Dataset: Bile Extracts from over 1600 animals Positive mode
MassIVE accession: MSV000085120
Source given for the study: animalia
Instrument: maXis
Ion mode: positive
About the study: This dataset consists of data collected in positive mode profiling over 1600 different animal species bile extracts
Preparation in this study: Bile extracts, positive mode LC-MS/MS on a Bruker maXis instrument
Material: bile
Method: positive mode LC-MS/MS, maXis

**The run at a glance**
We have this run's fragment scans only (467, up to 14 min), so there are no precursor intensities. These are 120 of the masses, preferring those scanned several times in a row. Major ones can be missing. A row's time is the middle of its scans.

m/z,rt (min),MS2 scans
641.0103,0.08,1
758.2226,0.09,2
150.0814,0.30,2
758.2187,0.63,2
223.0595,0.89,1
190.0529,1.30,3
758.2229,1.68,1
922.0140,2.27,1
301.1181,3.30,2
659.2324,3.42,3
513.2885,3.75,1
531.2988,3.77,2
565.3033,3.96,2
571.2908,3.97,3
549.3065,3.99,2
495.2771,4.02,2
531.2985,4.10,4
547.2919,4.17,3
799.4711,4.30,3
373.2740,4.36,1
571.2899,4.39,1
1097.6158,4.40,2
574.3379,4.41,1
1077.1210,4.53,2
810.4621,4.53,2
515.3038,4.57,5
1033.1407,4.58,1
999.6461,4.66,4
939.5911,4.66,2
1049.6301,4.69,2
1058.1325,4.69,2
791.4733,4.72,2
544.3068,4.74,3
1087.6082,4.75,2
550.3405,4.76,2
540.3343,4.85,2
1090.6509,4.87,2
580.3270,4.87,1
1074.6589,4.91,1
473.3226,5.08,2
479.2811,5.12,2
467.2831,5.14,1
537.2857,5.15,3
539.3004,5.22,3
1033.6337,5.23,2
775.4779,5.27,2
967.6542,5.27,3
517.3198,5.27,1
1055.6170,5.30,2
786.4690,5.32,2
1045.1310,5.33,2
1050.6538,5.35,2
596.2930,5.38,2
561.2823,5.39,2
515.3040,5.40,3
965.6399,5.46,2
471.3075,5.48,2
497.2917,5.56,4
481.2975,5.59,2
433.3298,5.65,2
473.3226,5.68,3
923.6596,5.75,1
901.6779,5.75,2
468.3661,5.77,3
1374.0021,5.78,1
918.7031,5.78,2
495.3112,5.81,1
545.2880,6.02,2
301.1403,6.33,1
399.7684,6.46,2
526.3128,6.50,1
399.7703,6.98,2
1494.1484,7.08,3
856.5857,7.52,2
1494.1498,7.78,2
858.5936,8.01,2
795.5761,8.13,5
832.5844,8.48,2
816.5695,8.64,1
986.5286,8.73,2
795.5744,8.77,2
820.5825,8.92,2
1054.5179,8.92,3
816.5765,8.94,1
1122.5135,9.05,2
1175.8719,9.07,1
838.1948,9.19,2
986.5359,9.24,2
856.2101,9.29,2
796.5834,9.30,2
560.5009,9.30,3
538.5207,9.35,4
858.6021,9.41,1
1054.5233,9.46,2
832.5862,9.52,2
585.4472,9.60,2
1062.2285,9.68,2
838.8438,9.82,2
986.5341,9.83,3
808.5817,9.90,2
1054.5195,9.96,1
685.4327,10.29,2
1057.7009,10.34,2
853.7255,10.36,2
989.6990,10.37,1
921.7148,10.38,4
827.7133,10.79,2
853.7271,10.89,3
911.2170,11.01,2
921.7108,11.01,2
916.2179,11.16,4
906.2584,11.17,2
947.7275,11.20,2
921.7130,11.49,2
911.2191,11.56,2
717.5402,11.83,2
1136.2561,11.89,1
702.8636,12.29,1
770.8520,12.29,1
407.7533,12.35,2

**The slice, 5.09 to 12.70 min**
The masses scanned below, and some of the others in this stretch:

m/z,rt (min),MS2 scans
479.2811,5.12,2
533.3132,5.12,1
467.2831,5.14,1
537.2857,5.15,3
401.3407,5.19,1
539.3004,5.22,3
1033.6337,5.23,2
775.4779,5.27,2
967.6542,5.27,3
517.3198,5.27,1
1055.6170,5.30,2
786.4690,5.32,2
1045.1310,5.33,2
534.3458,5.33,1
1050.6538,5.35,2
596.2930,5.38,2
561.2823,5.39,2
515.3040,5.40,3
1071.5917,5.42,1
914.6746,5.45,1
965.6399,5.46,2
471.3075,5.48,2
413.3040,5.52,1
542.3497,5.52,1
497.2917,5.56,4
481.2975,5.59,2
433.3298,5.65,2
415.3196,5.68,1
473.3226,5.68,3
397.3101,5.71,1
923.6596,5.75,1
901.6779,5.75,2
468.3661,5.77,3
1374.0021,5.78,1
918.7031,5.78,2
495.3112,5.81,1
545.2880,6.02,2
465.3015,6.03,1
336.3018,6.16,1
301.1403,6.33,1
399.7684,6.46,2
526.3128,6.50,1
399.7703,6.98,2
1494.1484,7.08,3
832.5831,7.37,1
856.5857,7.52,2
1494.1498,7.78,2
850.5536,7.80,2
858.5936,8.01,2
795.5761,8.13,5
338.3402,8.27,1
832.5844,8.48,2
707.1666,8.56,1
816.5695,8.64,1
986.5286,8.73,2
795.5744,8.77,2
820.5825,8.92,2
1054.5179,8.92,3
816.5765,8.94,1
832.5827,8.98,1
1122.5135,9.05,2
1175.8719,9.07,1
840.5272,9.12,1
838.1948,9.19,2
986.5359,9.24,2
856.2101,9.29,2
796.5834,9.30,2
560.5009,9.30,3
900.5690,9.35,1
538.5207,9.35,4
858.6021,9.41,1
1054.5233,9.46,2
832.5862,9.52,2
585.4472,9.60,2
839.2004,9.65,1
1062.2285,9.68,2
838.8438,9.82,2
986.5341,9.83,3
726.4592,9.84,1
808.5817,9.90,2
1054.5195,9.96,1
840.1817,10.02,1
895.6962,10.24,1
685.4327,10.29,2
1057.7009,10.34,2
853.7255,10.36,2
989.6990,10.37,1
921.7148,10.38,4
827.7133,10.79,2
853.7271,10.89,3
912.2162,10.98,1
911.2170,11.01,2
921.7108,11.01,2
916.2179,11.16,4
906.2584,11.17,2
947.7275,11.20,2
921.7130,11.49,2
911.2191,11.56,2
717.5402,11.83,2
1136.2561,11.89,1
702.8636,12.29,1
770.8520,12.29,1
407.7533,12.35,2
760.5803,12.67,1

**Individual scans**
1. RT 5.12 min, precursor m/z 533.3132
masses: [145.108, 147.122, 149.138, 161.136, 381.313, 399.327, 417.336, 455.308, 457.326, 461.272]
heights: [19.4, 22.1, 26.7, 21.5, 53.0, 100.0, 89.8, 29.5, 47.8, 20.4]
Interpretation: Composition C27H49O8S+; not identified further.

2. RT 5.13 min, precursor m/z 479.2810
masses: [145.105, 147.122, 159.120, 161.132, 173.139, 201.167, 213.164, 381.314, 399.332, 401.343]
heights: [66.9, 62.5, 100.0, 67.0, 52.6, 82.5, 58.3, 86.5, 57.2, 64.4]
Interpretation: Best ion formula, uncertain: C27H43O5S+. (p = 0.53).
Peak assignments: 145.105 C8H17S+; 159.120 C9H19S+; 161.132 C12H17+; 201.167 C12H25S+; 213.164 C16H21+; 381.314 C27H41O+

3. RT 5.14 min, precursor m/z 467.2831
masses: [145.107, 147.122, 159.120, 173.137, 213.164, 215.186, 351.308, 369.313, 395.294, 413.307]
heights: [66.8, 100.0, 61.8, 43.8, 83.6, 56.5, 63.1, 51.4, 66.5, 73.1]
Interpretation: Composition C26H43O5S+; not identified further. This scan alone may not settle the call. (p = 0.95).
Peak assignments: 159.120 C9H19S+; 173.137 C10H21S+; 213.164 C16H21+; 351.308 C23H43S+; 369.313 C26H41O+; 395.294 C24H43O2S+

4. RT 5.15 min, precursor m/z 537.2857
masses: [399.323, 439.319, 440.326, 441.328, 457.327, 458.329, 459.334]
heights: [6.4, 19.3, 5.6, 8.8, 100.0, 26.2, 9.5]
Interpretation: Ion C27H46NaO7S+, likely [M+Na]+ of C27H46O7S; structure open. (p = 0.96). Likely class: Steroids and steroid derivatives.
Peak assignments: 399.323 C25H44NaO2+; 439.319 C27H44NaO3+; 457.327 C27H46NaO4+

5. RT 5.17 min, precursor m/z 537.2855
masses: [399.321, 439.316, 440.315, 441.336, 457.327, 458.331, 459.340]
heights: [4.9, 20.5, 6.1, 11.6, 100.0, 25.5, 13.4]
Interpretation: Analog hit: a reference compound | CC(CCCC(C)(O)COS(=O)(=O)O)C1CCC2C3C(O)CC4CC(O)CCC4(C)C3CC(O)C12C | [M+Na]+ | delta -18.0106 | -H2O. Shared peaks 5, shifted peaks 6. That gives C27H46NaO7S+. The scaffold is a hypothesis.
Peak assignments: 399.321 C25H44NaO2+; 439.316 C27H44NaO3+; 457.327 C27H46NaO4+

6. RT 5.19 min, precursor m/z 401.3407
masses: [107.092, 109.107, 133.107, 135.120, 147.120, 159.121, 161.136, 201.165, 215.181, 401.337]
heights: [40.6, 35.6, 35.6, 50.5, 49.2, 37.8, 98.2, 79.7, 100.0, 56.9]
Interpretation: Best ion formula, uncertain: C27H45O2+. Some main peaks are unassigned, so the spectrum may be mixed.

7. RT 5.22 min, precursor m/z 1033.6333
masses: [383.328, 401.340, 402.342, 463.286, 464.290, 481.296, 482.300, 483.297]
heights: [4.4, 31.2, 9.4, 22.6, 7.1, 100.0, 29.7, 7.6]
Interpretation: Best ion formula, uncertain: C54H97O14S2+. (p = 0.83).
Peak assignments: 383.328 C27H43O+; 401.340 C27H45O2+

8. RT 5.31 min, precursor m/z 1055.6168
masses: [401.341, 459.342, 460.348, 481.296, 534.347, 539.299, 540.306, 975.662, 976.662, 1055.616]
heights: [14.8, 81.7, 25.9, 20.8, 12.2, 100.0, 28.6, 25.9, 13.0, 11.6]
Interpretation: Best ion formula, uncertain: C54H96NaO14S2+.

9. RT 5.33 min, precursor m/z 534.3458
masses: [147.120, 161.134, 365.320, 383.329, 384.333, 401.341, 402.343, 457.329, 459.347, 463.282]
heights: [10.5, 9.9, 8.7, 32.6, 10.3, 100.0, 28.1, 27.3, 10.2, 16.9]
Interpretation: Ion C27H52NO7S+, likely [M+NH4]+ of C27H48O7S; structure open. (p = 0.90). Likely class: Steroids and steroid derivatives.
Peak assignments: 147.120 C8H19S+; 161.134 C9H21S+; 365.320 C24H45S+; 401.341 C24H49O2S+; 457.329 C26H49O4S+; 459.347 C26H51O4S+

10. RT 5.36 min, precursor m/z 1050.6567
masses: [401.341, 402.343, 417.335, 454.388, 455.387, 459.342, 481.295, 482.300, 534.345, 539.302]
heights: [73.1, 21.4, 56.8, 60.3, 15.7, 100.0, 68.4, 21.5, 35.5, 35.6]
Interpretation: Appears at about the same time as scan 9, and the two masses fit one molecule, C27H48O7S, as [M+NH4]+ there and [2M+NH4]+ here. The ion is then C54H100NO14S2+.
Peak assignments: 454.388 C27H52NO4+; 459.342 C29H47O4+

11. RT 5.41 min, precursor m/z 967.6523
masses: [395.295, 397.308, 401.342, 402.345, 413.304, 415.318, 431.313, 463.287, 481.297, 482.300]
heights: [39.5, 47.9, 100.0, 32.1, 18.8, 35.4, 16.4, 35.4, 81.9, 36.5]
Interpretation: Best ion formula, uncertain: C54H92N2NaO11+. Another ion of the same compound would help confirm this. (p = 0.51).
Peak assignments: 395.295 C27H39O2+; 401.342 C27H45O2+

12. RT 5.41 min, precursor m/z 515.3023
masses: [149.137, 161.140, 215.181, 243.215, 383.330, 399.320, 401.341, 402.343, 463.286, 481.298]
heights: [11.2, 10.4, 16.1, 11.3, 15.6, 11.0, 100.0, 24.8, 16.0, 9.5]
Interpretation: Best ion formula, uncertain: C27H47O7S+. Another ion of the same compound would help confirm this. Some main peaks are unassigned, so the spectrum may be mixed.

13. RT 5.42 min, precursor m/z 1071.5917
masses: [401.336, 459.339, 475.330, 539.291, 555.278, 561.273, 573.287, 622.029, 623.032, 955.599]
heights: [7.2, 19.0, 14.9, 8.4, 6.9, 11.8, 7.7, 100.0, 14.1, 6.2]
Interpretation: Best ion formula, uncertain: C54H96KO14S2+. Another ion of the same compound would help confirm this. Some main peaks are unassigned, so the spectrum may be mixed.

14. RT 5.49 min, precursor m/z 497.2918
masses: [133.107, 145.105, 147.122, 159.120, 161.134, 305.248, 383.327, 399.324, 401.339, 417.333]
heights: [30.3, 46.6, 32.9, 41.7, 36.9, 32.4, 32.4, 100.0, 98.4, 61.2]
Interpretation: Composition C27H45O6S+; not identified further. (p = 0.96). Likely class: Steroids and steroid derivatives.
Peak assignments: 145.105 C8H17S+; 159.120 C9H19S+; 161.134 C12H17+; 399.324 C27H43O2+; 401.339 C27H45O2+; 417.333 C27H45O3+

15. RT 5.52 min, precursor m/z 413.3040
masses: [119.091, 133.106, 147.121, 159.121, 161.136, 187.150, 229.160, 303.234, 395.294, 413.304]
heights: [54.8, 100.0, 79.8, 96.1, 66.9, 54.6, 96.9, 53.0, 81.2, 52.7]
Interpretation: Composition C27H41O3+; not identified further. This scan alone may not settle the call. Some main peaks are unassigned, so the spectrum may be mixed.

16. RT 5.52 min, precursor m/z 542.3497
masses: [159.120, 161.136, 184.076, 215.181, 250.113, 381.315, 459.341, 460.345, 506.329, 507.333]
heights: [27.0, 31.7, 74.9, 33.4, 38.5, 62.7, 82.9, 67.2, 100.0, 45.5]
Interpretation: Neutral losses: 2 H2O to 506.329. Formula: undetermined. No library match.

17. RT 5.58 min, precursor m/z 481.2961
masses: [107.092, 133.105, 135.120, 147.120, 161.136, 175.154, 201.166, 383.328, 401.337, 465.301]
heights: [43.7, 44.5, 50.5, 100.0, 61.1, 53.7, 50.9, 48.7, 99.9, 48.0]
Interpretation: Best ion formula, uncertain: C27H45O5S+. (p = 0.70).
Peak assignments: 133.105 C7H17S+; 147.120 C8H19S+; 161.136 C9H21S+; 201.166 C12H25S+; 383.328 C27H43O+; 401.337 C27H45O2+

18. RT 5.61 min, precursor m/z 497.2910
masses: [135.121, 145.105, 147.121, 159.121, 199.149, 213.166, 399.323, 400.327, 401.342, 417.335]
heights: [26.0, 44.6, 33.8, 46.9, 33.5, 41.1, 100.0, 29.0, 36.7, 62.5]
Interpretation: Composition C27H45O6S+; not identified further. (p = 0.94). Likely class: Steroids and steroid derivatives. This scan alone may not settle the call.
Peak assignments: 145.105 C8H17S+; 147.121 C8H19S+; 159.121 C9H19S+; 199.149 C15H19+; 213.166 C13H25S+; 399.323 C27H43O2+; 401.342 C27H45O2+; 417.335 C27H45O3+

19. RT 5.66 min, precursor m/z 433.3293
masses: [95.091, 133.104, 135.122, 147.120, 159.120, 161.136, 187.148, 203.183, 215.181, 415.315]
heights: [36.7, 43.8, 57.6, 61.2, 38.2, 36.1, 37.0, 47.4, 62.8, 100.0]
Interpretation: Composition C27H45O4+; not identified further. Some main peaks are unassigned, so the spectrum may be mixed.

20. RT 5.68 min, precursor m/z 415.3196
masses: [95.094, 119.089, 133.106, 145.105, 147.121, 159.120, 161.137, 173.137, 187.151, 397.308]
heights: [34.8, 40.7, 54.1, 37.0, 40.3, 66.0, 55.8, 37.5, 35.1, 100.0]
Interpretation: Composition C27H43O3+; not identified further. Some main peaks are unassigned, so the spectrum may be mixed.

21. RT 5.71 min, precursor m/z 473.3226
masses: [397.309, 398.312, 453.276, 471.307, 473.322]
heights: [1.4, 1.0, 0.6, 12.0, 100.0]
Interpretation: Ion C27H46NaO5+, likely [M+Na]+ of C27H46O5; structure open.

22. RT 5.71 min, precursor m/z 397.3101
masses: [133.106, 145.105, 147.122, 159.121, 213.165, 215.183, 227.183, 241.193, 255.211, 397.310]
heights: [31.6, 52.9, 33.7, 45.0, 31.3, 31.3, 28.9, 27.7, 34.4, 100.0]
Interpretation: Best ion formula, uncertain: C27H41O2+. Some main peaks are unassigned, so the spectrum may be mixed.

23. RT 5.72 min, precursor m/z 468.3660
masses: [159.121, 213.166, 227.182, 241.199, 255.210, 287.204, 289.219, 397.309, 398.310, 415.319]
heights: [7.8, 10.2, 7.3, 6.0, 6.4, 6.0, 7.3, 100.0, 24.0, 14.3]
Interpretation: Composition C27H50NO5+; not identified further. (p = 0.96). Likely class: Steroids and steroid derivatives. This scan alone may not settle the call.
Peak assignments: 255.210 C19H27+; 397.309 C27H41O2+; 415.319 C27H43O3+

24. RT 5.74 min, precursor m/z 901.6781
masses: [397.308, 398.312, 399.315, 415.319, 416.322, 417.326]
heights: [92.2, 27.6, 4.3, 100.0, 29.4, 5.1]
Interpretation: Composition C54H93O10+; not identified further. (p = 0.98).
Peak assignments: 397.308 C27H41O2+; 415.319 C27H43O3+

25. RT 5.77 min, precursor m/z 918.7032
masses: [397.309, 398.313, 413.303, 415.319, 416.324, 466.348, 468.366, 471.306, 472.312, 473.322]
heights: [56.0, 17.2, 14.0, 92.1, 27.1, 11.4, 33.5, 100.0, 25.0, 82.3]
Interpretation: Composition C54H96NO10+; not identified further. Another ion of the same compound would help confirm this. (p = 0.98).
Peak assignments: 397.309 C27H41O2+; 413.303 C27H41O3+; 415.319 C27H43O3+

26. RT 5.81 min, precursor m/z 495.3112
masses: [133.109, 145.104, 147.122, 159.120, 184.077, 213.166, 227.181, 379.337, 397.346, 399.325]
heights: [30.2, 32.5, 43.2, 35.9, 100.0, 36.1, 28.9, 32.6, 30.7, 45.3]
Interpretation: Best ion formula, uncertain: C28H47O5S+. (p = 0.56). Likely class: Steroids and steroid derivatives.
Peak assignments: 145.104 C8H17S+; 159.120 C9H19S+; 213.166 C13H25S+; 227.181 C14H27S+; 379.337 C25H47S+; 397.346 C28H45O+

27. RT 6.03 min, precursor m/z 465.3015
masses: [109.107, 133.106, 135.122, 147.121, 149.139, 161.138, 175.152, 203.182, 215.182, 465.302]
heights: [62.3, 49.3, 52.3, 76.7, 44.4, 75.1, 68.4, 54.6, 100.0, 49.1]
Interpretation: Best ion formula, uncertain: C27H45O4S+. (p = 0.55).
Peak assignments: 133.106 C7H17S+; 147.121 C8H19S+; 175.152 C10H23S+; 203.182 C12H27S+; 215.182 C13H27S+; 465.302 precursor

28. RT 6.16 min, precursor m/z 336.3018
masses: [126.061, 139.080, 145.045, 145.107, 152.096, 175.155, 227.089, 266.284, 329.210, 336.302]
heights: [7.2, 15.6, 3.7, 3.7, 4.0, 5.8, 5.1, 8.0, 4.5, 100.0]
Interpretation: Best ion formula, uncertain: C20H38N3O+. This scan alone may not settle the call.

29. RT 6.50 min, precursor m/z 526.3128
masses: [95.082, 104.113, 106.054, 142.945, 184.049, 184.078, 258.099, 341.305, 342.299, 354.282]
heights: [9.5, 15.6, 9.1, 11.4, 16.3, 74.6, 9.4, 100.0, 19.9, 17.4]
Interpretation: Tentatively the lipid LPS 18:0 (C24H48NO9P, [M+H]+). (p = 0.58).
Peak assignments: 258.099 C11H16NO6+; 341.305 C21H41O3+; 342.299 C20H40NO3+

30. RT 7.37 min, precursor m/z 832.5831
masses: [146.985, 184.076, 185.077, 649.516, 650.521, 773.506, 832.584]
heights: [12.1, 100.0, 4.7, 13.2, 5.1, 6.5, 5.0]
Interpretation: Best ion formula, uncertain: C46H84NNaO8P+. (p = 0.61). Likely class: Glycerophospholipids.
Peak assignments: 146.985 C4H4O4P+; 184.076 C12H10NO+; 773.506 C43H75NaO8P+; 832.584 precursor

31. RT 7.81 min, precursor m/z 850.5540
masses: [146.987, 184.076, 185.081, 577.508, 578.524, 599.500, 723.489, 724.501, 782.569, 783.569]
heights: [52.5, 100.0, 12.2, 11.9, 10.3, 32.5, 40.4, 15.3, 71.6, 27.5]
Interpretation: Tentatively the lipid PS 41:6 (C47H80NO10P, [M+H]+). This scan alone may not settle the call. (p = 0.69).
Peak assignments: 184.076 C12H10NO+; 599.500 C39H67O4+

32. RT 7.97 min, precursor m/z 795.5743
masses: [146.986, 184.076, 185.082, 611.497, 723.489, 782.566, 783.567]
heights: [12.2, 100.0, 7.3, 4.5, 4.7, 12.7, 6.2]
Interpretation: Best ion formula, uncertain: C45H81NO8P+.

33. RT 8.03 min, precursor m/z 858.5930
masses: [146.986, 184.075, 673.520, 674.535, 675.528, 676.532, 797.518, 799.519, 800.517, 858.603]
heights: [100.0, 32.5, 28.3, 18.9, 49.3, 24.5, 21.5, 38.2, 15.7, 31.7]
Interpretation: Best ion formula, uncertain: C48H86NNaO8P+. (p = 0.56).
Peak assignments: 184.075 C12H10NO+; 799.519 C45H77NaO8P+; 800.517 C44H76NNaO8P+; 858.603 precursor

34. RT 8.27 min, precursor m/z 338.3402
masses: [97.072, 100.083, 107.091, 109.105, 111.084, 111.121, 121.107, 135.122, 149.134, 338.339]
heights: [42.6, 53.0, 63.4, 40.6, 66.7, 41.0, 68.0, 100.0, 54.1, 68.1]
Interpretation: Best ion formula, uncertain: C22H44NO+. Some main peaks are unassigned, so the spectrum may be mixed.

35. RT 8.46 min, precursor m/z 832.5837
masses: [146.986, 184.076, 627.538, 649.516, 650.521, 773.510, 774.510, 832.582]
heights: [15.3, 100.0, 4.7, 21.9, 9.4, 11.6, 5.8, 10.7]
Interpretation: Likely the lipid PC 40:7 (C48H82NO8P, [M+H]+). (p = 0.75).
Peak assignments: 184.076 C12H10NO+; 627.538 C41H71O4+; 773.510 C45H74O8P+; 774.510 C44H73NO8P+; 832.582 precursor

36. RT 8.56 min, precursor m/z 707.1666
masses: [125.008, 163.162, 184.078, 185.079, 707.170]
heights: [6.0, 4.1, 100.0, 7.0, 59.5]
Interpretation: Reads as siloxane background ion. This scan alone may not settle the call. (p = 0.93)

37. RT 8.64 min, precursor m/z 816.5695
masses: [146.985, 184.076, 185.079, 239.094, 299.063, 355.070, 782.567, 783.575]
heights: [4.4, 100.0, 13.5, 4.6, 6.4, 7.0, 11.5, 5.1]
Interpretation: Likely the lipid PC 36:3;O2 (C44H82NO10P, [M+H]+). (p = 0.83).
Peak assignments: 146.985 C4H4O4P+; 184.076 C12H10NO+

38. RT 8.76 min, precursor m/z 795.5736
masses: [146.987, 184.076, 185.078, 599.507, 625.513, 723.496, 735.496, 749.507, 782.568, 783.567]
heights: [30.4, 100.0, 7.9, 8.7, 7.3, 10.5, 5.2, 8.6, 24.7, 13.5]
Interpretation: Best ion formula, uncertain: C45H81NO8P+.

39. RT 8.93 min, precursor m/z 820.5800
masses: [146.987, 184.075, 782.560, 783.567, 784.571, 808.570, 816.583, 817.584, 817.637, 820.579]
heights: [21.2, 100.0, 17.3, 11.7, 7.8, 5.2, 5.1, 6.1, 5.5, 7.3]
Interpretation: Best ion formula, uncertain: C47H83NO8P+.
Peak assignments: 184.075 C12H10NO+; 820.579 precursor

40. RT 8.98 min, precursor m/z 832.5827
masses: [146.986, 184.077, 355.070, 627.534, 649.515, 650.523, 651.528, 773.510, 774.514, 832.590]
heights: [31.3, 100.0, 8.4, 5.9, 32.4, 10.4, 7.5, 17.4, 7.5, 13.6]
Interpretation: Best ion formula, uncertain: C46H84NNaO8P+. (p = 0.61). Likely class: Glycerophospholipids.
Peak assignments: 184.077 C12H10NO+; 773.510 C43H75NaO8P+; 832.590 precursor

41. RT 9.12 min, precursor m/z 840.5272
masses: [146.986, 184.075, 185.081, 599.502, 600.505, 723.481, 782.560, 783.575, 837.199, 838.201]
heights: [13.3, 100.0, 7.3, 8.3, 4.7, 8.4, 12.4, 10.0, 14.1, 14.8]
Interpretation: Best ion formula, uncertain: C47H80KNO7P+. Another ion of the same compound would help confirm this. (p = 0.61).
Peak assignments: 184.075 C12H10NO+

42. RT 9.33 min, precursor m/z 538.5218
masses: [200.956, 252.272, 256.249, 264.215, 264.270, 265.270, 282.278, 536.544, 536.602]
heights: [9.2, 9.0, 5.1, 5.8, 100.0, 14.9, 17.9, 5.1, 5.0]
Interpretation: Lipid Cer 18:1;O2/16:0 (C34H67NO3, [M+H]+), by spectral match. Double-bond positions are not determined. Class: ceramide.
Peak assignments: 264.270 C18H34N+; 282.278 C18H36NO+

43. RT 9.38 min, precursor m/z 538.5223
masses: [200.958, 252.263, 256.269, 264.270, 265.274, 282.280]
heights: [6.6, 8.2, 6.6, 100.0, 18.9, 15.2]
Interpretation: Lipid Cer 18:1;O2/16:0 (C34H67NO3, [M+H]+), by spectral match. Double-bond positions are not determined.
Peak assignments: 264.270 C18H34N+; 282.280 C18H36NO+

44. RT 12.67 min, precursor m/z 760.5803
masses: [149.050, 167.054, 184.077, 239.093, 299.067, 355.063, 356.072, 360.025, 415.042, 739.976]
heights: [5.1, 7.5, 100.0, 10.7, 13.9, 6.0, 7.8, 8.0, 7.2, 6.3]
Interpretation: Ion C42H83NO8P+, likely [M+H]+ of C42H82NO8P; structure open. (p = 0.93). Likely class: Glycerophospholipids.
Peak assignments: 184.077 C12H10NO+; 239.093 C12H15O5+; 299.067 C13H16O6P+

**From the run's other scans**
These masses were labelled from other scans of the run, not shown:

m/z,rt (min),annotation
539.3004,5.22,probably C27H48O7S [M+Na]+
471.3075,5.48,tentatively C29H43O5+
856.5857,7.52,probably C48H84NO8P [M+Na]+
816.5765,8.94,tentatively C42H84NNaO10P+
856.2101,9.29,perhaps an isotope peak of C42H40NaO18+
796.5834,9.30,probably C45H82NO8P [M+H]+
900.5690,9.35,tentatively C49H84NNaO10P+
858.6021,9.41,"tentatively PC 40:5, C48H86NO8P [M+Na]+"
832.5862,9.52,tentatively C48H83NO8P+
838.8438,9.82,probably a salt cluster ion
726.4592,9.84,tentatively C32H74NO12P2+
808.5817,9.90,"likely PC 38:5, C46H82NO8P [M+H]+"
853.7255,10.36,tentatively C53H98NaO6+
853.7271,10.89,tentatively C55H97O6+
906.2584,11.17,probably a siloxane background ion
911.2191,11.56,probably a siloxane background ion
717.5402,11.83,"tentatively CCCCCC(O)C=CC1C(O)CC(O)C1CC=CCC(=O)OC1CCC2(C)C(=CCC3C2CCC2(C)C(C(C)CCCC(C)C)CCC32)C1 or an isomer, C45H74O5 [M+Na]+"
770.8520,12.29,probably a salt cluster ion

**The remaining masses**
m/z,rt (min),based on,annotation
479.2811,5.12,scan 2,tentatively C27H43O5S+
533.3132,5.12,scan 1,probably C27H49O8S+
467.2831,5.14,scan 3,probably C26H43O5S+
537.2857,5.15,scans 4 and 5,probably C27H46O7S [M+Na]+
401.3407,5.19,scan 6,tentatively C27H45O2+ (the spectrum may be mixed)
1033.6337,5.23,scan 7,tentatively C54H97O14S2+
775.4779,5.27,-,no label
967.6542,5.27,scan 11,tentatively C54H92N2NaO11+
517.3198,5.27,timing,probably [M+H]+ of the molecule that gives 534.3458 (C27H48O7S)
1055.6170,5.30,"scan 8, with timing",probably [2M+Na]+ of the molecule that gives 534.3458 (C27H48O7S)
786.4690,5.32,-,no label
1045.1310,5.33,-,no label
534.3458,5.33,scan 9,probably C27H48O7S [M+NH4]+
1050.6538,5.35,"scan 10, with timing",probably [2M+NH4]+ of the molecule that gives 534.3458 (C27H48O7S)
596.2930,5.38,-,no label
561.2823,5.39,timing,probably [M+2Na-H]+ of the molecule that gives 534.3458 (C27H48O7S)
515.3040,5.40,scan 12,tentatively C27H47O7S+ (the spectrum may be mixed)
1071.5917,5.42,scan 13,tentatively C54H96KO14S2+ (the spectrum may be mixed)
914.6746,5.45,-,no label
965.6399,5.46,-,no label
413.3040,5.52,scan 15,probably C27H41O3+ (the spectrum may be mixed)
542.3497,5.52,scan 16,no label
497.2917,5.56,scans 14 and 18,C27H45O6S+
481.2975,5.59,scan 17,tentatively C27H45O5S+
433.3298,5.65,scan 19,probably C27H45O4+ (the spectrum may be mixed)
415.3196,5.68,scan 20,probably C27H43O3+ (the spectrum may be mixed)
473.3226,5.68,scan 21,probably C27H46O5 [M+Na]+
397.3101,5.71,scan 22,tentatively C27H41O2+ (the spectrum may be mixed)
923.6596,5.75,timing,probably [2M+Na]+ of the molecule that gives 473.3226 (C27H46O5)
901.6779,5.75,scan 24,C54H93O10+
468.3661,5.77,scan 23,probably C27H50NO5+
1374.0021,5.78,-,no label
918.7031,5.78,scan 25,probably C54H96NO10+
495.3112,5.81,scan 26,tentatively C28H47O5S+
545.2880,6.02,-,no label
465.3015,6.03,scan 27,tentatively C27H45O4S+
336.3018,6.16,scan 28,tentatively C20H38N3O+
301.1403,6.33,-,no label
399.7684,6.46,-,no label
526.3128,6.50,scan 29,"tentatively LPS 18:0, C24H48NO9P [M+H]+"
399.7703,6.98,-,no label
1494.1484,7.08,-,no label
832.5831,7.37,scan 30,tentatively C46H84NNaO8P+
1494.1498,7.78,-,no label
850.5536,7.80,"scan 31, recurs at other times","tentatively PS 41:6, C47H80NO10P [M+H]+ (perhaps background, or a peak's tail)"
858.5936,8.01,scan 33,tentatively C48H86NNaO8P+
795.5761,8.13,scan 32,perhaps an isotope peak of C45H81NO8P+
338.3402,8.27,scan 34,tentatively C22H44NO+ (the spectrum may be mixed)
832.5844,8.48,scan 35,"likely PC 40:7, C48H82NO8P [M+H]+"
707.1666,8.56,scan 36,probably a siloxane background ion
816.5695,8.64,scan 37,"likely PC 36:3;O2, C44H82NO10P [M+H]+"
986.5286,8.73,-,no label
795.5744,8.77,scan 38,perhaps an isotope peak of C45H81NO8P+
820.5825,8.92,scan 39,tentatively C47H83NO8P+
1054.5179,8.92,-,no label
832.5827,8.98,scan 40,tentatively C46H84NNaO8P+
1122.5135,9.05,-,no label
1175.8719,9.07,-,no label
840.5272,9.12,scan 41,tentatively C47H80KNO7P+
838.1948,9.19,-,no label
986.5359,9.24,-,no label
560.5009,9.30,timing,probably [M+Na]+ of the molecule that gives 538.5207 (putatively Cer 18:1;O2/16:0)
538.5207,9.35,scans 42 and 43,"putatively Cer 18:1;O2/16:0, C34H67NO3 [M+H]+"
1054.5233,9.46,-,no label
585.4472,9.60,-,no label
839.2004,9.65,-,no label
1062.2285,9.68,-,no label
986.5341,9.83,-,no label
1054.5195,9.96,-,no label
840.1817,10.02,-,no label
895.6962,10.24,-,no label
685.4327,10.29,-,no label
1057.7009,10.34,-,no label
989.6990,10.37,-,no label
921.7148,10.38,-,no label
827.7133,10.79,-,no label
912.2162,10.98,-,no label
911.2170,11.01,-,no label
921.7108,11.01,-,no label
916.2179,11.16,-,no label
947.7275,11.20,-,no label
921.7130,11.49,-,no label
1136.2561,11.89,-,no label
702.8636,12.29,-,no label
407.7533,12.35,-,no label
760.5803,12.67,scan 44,probably C42H82NO8P [M+H]+

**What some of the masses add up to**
- At 5.33 min, 5 masses probably come from one molecule, C27H48O7S: 534.3458 [M+NH4]+, 517.3198 [M+H]+, 561.2823 [M+2Na-H]+, 1055.6170 [2M+Na]+ and 1050.6538 [2M+NH4]+.
- At 5.68 min, 2 masses probably come from one molecule, C27H46O5: 473.3226 [M+Na]+ and 923.6596 [2M+Na]+.
- At 9.35 min, 2 masses probably come from one molecule, putatively Cer 18:1;O2/16:0 (C34H67NO3): 538.5207 [M+H]+ and 560.5009 [M+Na]+.